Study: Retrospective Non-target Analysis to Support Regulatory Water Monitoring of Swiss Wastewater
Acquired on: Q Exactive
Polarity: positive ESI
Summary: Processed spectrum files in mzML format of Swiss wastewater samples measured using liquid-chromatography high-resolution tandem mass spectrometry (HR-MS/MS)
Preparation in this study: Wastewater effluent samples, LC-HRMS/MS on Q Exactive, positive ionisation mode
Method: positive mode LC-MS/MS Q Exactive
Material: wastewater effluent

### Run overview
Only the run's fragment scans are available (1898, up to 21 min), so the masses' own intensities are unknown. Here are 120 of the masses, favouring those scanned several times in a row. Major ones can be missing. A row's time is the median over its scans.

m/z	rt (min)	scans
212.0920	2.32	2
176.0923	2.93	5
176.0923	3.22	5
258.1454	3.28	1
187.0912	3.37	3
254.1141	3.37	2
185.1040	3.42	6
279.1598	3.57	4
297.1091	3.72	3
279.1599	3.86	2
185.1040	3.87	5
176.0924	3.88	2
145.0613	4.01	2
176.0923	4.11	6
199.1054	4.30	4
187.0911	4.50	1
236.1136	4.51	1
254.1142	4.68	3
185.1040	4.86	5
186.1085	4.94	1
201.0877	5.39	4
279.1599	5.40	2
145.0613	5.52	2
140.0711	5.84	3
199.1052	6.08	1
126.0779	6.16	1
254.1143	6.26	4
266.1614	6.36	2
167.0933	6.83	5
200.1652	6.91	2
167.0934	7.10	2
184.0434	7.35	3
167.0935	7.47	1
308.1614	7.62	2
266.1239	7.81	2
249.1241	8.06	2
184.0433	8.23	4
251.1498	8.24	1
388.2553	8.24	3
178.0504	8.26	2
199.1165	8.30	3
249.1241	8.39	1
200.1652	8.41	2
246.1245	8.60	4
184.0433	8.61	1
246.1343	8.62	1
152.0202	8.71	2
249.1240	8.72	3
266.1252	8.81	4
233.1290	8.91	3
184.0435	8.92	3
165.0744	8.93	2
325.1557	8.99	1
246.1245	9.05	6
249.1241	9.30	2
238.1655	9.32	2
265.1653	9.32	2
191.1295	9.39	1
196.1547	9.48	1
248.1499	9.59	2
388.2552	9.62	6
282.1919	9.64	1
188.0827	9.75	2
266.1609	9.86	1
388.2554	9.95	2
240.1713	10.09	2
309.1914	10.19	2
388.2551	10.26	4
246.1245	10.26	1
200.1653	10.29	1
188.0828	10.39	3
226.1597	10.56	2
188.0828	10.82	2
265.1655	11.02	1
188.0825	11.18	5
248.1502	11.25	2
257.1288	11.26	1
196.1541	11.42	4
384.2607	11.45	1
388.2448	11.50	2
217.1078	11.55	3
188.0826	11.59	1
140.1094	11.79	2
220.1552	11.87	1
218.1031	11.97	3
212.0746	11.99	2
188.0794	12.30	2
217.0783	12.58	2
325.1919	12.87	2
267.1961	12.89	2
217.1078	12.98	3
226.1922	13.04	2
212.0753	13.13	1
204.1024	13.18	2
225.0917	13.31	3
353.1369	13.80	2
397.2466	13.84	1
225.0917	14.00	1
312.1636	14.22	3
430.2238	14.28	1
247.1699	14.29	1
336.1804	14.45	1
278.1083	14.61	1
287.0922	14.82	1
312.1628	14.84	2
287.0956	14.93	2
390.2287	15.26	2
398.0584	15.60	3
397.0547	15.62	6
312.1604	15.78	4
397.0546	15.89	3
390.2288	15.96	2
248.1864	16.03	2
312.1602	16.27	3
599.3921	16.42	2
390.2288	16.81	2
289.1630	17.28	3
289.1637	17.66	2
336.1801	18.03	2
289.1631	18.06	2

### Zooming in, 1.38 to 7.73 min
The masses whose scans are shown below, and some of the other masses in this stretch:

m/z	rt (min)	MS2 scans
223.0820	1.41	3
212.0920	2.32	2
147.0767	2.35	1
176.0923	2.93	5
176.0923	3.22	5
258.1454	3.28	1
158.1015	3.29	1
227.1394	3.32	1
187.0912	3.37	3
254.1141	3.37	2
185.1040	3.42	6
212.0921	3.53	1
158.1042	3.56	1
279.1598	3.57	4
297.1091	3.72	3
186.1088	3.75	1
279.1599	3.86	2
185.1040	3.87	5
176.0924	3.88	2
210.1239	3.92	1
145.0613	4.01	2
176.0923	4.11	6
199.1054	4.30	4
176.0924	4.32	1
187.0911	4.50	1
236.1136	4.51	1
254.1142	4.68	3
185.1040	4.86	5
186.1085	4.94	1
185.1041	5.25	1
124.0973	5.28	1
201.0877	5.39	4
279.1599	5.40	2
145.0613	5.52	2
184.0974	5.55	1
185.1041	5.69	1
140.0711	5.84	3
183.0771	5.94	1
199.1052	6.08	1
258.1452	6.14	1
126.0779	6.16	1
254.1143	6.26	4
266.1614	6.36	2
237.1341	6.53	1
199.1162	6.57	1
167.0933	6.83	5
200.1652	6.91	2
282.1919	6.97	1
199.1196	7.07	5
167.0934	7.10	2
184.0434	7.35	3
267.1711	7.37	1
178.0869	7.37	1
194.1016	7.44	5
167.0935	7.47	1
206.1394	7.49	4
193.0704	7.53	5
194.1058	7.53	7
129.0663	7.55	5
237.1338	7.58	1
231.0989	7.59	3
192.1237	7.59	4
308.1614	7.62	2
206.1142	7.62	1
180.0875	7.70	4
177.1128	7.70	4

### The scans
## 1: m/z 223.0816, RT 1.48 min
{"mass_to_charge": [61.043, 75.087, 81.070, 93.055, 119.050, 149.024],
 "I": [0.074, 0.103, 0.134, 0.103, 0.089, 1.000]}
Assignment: Small ions: 93.055 C3H9O3+. No formula scored well. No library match.

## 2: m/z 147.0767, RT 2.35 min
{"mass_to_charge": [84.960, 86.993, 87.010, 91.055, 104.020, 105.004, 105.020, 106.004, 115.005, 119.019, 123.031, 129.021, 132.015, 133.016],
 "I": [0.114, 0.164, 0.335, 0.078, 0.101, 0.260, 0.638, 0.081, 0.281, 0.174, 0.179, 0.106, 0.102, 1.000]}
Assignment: Ion formula probably C5H11N2O3+. This spectrum alone may not be enough to confirm it. Much of the strong signal is not assigned to this ion.

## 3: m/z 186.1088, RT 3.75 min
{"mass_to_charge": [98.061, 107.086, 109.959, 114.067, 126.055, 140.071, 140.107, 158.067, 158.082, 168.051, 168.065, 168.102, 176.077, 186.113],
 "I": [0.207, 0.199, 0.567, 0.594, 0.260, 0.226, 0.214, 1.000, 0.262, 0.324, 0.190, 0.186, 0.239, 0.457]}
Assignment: No formula scored well. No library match.

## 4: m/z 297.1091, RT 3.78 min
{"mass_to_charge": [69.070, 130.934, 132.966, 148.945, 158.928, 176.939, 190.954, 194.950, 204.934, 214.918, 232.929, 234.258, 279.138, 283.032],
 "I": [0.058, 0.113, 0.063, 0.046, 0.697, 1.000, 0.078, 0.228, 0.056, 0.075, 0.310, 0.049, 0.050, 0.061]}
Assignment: Likely inorganic or metal-containing ion.

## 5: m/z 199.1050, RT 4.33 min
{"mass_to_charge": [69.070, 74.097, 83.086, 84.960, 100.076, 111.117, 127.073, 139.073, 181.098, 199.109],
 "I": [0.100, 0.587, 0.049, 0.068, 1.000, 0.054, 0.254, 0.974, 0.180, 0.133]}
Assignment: Small ions: 100.076 C5H10NO+, 74.097 C4H12N+, 69.070 C5H9+. No formula scored well. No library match.

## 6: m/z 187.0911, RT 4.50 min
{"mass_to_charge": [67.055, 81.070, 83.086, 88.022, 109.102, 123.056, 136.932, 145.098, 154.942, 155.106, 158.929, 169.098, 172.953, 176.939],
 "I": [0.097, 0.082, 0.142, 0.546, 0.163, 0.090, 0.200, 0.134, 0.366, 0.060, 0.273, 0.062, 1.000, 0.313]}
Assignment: Small ions: 109.102 C8H13+, 83.086 C6H11+, 81.070 C6H9+, 67.055 C5H7+. No formula scored well. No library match.

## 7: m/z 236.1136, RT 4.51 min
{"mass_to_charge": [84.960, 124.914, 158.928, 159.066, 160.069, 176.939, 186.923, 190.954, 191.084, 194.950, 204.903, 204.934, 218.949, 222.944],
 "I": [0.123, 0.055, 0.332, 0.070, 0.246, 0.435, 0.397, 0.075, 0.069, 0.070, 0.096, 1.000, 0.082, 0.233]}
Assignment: Likely inorganic or metal-containing ion.

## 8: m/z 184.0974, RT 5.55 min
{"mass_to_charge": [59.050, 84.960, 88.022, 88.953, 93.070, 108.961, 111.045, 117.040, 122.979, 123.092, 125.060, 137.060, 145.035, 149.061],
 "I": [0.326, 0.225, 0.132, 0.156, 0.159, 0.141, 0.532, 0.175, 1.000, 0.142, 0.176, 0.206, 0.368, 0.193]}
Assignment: Ion C9H14NO3+, likely [M+NH4]+ of C9H10O3; structure open. Much of the strong signal is not assigned to this ion.

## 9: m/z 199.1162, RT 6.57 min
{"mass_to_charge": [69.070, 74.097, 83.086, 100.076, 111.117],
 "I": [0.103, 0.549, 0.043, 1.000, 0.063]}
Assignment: Small ions: 111.117 C8H15+, 100.076 C5H10NO+, 74.097 C4H12N+, 69.070 C5H9+. No formula scored well. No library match.

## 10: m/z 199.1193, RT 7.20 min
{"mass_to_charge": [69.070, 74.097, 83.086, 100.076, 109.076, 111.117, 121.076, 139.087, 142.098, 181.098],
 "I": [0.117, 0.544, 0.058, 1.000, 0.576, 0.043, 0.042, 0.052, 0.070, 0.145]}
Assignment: Ion C8H15N4O2+, likely [M+H]+ of C8H14N4O2; structure open.
Annotated peaks:
- 142.098 C6H12N3O+ (C2H3NO lost)
- 139.087 C7H11N2O+ (CH4N2O lost)
- 121.076 C7H9N2+ (CH6N2O2 lost)
- 109.076 C6H9N2+ (C2H6N2O2 lost)
- 100.076 C5H10NO+ (C3H5N3O lost)
- 83.086 C6H11+
- 74.097 C4H12N+
- 69.070 C5H9+

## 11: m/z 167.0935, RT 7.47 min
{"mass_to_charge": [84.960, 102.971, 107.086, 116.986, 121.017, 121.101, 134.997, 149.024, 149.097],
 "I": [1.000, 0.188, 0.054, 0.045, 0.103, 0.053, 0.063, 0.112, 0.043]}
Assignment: Small ions: 121.101 C9H13+, 107.086 C8H11+. No formula scored well. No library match.

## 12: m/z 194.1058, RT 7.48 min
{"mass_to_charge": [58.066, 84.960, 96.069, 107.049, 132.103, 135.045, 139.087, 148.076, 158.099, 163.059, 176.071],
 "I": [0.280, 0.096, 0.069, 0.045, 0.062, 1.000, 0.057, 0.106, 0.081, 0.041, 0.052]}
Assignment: Small ions: 139.087 C7H11N2O+, 58.066 C3H8N+. No formula scored well. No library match.

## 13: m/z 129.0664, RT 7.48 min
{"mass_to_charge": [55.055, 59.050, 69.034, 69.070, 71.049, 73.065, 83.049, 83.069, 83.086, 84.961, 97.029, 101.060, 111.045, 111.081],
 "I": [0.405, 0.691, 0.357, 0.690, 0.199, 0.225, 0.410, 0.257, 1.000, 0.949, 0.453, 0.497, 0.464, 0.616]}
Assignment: The ion is C5H9N2O2+.

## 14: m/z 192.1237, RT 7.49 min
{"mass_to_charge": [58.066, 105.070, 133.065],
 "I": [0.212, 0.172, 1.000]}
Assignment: Ion formula probably C8H18NO4+. This spectrum alone may not be enough to confirm it.

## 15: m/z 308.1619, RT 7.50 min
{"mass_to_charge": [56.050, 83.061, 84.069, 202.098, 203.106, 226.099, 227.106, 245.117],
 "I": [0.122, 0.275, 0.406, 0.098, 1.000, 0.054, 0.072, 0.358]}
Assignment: Small ions: 83.061 C4H7N2+, 56.050 C3H6N+. Tentative formulas, best first: C15H22N3O4+ 0.28. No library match.

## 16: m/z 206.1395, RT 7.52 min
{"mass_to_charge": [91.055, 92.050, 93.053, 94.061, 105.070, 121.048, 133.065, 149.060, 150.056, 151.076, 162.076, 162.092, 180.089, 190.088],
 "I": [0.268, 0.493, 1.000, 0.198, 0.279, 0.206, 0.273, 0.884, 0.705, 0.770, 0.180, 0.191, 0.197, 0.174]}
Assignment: No formula scored well. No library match.

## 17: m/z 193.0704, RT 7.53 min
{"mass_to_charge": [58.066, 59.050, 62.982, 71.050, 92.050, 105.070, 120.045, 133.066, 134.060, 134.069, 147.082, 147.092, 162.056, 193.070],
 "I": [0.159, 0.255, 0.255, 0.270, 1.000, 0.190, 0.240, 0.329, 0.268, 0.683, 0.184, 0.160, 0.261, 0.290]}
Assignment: Small ions: 105.070 C8H9+, 92.050 C6H6N+, 71.050 C4H7O+, 59.050 C3H7O+, 58.066 C3H8N+. No formula scored well. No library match.

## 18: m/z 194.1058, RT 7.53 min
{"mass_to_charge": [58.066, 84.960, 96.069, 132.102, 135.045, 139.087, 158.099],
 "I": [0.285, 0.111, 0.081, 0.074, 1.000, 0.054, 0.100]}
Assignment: Small ions: 139.087 C7H11N2O+, 58.066 C3H8N+. No formula scored well. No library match.

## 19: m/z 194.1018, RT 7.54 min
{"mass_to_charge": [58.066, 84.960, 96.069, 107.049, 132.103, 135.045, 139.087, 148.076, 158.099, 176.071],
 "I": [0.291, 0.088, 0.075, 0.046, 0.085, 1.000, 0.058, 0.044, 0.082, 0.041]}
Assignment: Small ions: 132.103 C6H14NO2+, 58.066 C3H8N+. No formula scored well. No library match.

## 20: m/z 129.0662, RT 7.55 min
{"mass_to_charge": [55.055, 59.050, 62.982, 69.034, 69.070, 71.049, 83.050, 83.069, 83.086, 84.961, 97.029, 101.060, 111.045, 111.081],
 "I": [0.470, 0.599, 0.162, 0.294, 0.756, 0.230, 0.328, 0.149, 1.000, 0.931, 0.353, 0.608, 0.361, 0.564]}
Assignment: The ion is C5H9N2O2+.

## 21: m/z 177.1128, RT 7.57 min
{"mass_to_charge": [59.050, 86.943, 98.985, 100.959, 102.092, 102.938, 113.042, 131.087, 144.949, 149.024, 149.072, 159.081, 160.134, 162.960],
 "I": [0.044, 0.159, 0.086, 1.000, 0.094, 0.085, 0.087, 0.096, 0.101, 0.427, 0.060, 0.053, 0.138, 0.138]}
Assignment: The ion is C8H17O4+. A better scan would help confirm this. Much of the strong signal is not assigned to this ion.

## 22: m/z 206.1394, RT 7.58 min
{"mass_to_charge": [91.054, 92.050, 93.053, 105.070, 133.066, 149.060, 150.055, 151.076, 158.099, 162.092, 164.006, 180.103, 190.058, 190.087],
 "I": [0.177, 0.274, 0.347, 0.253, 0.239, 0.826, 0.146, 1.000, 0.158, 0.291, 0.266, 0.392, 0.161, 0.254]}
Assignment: Ion formula probably C9H20NO4+. This ion alone may not settle the call. Much of the strong signal is not assigned to this ion.

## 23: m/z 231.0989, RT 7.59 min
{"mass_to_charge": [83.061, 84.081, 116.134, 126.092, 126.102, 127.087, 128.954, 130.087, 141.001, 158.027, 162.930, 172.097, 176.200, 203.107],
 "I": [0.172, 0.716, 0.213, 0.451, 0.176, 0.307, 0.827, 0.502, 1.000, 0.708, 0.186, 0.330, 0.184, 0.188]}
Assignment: The ion is C9H15N2O5+. A better scan would help confirm this.

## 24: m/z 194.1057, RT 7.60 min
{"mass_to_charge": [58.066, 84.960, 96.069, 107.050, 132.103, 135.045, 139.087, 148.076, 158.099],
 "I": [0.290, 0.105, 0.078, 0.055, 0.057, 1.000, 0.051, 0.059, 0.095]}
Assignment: Small ions: 139.087 C7H11N2O+, 58.066 C3H8N+. No formula scored well. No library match.

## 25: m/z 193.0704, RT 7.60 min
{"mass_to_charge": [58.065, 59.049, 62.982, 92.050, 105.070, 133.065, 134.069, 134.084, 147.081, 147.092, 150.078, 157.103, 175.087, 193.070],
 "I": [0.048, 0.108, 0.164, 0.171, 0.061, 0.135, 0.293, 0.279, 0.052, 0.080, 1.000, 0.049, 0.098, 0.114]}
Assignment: Ion formula probably C7H13O6+. This spectrum alone may not be enough to confirm it. Much of the strong signal is not assigned to this ion.

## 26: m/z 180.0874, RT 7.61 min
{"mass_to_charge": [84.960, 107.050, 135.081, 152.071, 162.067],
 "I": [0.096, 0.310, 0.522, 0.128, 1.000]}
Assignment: No formula scored well. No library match.

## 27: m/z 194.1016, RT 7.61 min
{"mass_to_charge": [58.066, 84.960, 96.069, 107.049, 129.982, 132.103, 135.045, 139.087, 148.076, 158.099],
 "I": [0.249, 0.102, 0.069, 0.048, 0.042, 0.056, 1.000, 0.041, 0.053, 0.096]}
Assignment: Small ions: 132.103 C6H14NO2+, 58.066 C3H8N+. No formula scored well. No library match.

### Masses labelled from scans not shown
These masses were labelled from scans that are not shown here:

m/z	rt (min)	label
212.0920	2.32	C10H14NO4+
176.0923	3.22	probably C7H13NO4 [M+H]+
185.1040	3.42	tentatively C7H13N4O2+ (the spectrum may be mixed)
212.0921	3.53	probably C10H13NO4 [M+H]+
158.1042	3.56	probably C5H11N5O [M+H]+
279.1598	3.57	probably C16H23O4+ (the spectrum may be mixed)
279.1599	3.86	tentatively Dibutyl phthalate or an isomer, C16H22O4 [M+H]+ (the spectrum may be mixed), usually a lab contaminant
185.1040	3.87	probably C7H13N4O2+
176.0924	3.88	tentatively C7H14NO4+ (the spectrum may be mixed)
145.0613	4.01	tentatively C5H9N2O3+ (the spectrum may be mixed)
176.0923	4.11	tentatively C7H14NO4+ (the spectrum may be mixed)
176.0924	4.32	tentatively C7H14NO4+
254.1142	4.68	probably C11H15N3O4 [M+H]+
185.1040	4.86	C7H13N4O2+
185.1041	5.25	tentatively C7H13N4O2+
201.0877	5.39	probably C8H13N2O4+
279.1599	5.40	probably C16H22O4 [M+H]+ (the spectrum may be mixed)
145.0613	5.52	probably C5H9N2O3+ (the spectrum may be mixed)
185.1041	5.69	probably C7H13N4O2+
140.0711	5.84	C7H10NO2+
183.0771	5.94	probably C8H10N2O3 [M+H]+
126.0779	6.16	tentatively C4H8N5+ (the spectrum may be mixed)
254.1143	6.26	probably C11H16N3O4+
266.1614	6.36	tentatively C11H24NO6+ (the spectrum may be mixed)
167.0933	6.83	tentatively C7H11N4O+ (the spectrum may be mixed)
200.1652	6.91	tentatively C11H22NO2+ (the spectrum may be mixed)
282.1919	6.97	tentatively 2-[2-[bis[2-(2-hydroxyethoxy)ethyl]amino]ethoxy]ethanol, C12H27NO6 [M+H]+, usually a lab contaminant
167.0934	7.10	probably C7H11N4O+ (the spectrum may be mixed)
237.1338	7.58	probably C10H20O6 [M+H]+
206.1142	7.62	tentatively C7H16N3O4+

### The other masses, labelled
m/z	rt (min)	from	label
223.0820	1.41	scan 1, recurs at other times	unknown (perhaps background, or a peak's tail)
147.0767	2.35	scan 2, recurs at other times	tentatively C5H11N2O3+ (the spectrum may be mixed) (perhaps background, or a peak's tail)
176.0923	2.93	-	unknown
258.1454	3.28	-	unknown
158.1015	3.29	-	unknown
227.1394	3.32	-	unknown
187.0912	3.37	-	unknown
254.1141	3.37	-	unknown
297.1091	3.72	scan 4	probably an inorganic or metal-containing ion
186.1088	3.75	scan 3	unknown
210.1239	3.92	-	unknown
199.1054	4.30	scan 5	unknown
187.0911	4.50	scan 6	unknown
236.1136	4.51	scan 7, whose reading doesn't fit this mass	unknown
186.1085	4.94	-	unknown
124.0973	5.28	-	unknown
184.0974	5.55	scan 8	probably C9H10O3 [M+NH4]+ (the spectrum may be mixed)
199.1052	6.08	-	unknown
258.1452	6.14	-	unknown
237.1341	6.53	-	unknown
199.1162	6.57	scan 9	unknown
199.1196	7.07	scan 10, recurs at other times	probably C8H14N4O2 [M+H]+ (perhaps background, or a peak's tail)
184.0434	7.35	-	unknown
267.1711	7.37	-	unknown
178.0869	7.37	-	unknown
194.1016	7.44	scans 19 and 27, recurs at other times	unknown (perhaps background, or a peak's tail)
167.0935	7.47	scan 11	unknown
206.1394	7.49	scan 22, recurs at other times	tentatively C9H20NO4+ (the spectrum may be mixed) (perhaps background, or a peak's tail)
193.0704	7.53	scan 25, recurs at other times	tentatively C7H13O6+ (the spectrum may be mixed) (perhaps background, or a peak's tail)
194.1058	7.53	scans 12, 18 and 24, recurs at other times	unknown (perhaps background, or a peak's tail)
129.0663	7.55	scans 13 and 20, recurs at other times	probably C5H9N2O2+ (perhaps background, or a peak's tail)
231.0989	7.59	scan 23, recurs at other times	probably C9H15N2O5+ (perhaps background, or a peak's tail)
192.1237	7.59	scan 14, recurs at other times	tentatively C8H18NO4+ (perhaps background, or a peak's tail)
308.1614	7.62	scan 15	unknown
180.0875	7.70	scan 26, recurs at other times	unknown (perhaps background, or a peak's tail)
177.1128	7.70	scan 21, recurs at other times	probably C8H17O4+ (the spectrum may be mixed) (perhaps background, or a peak's tail)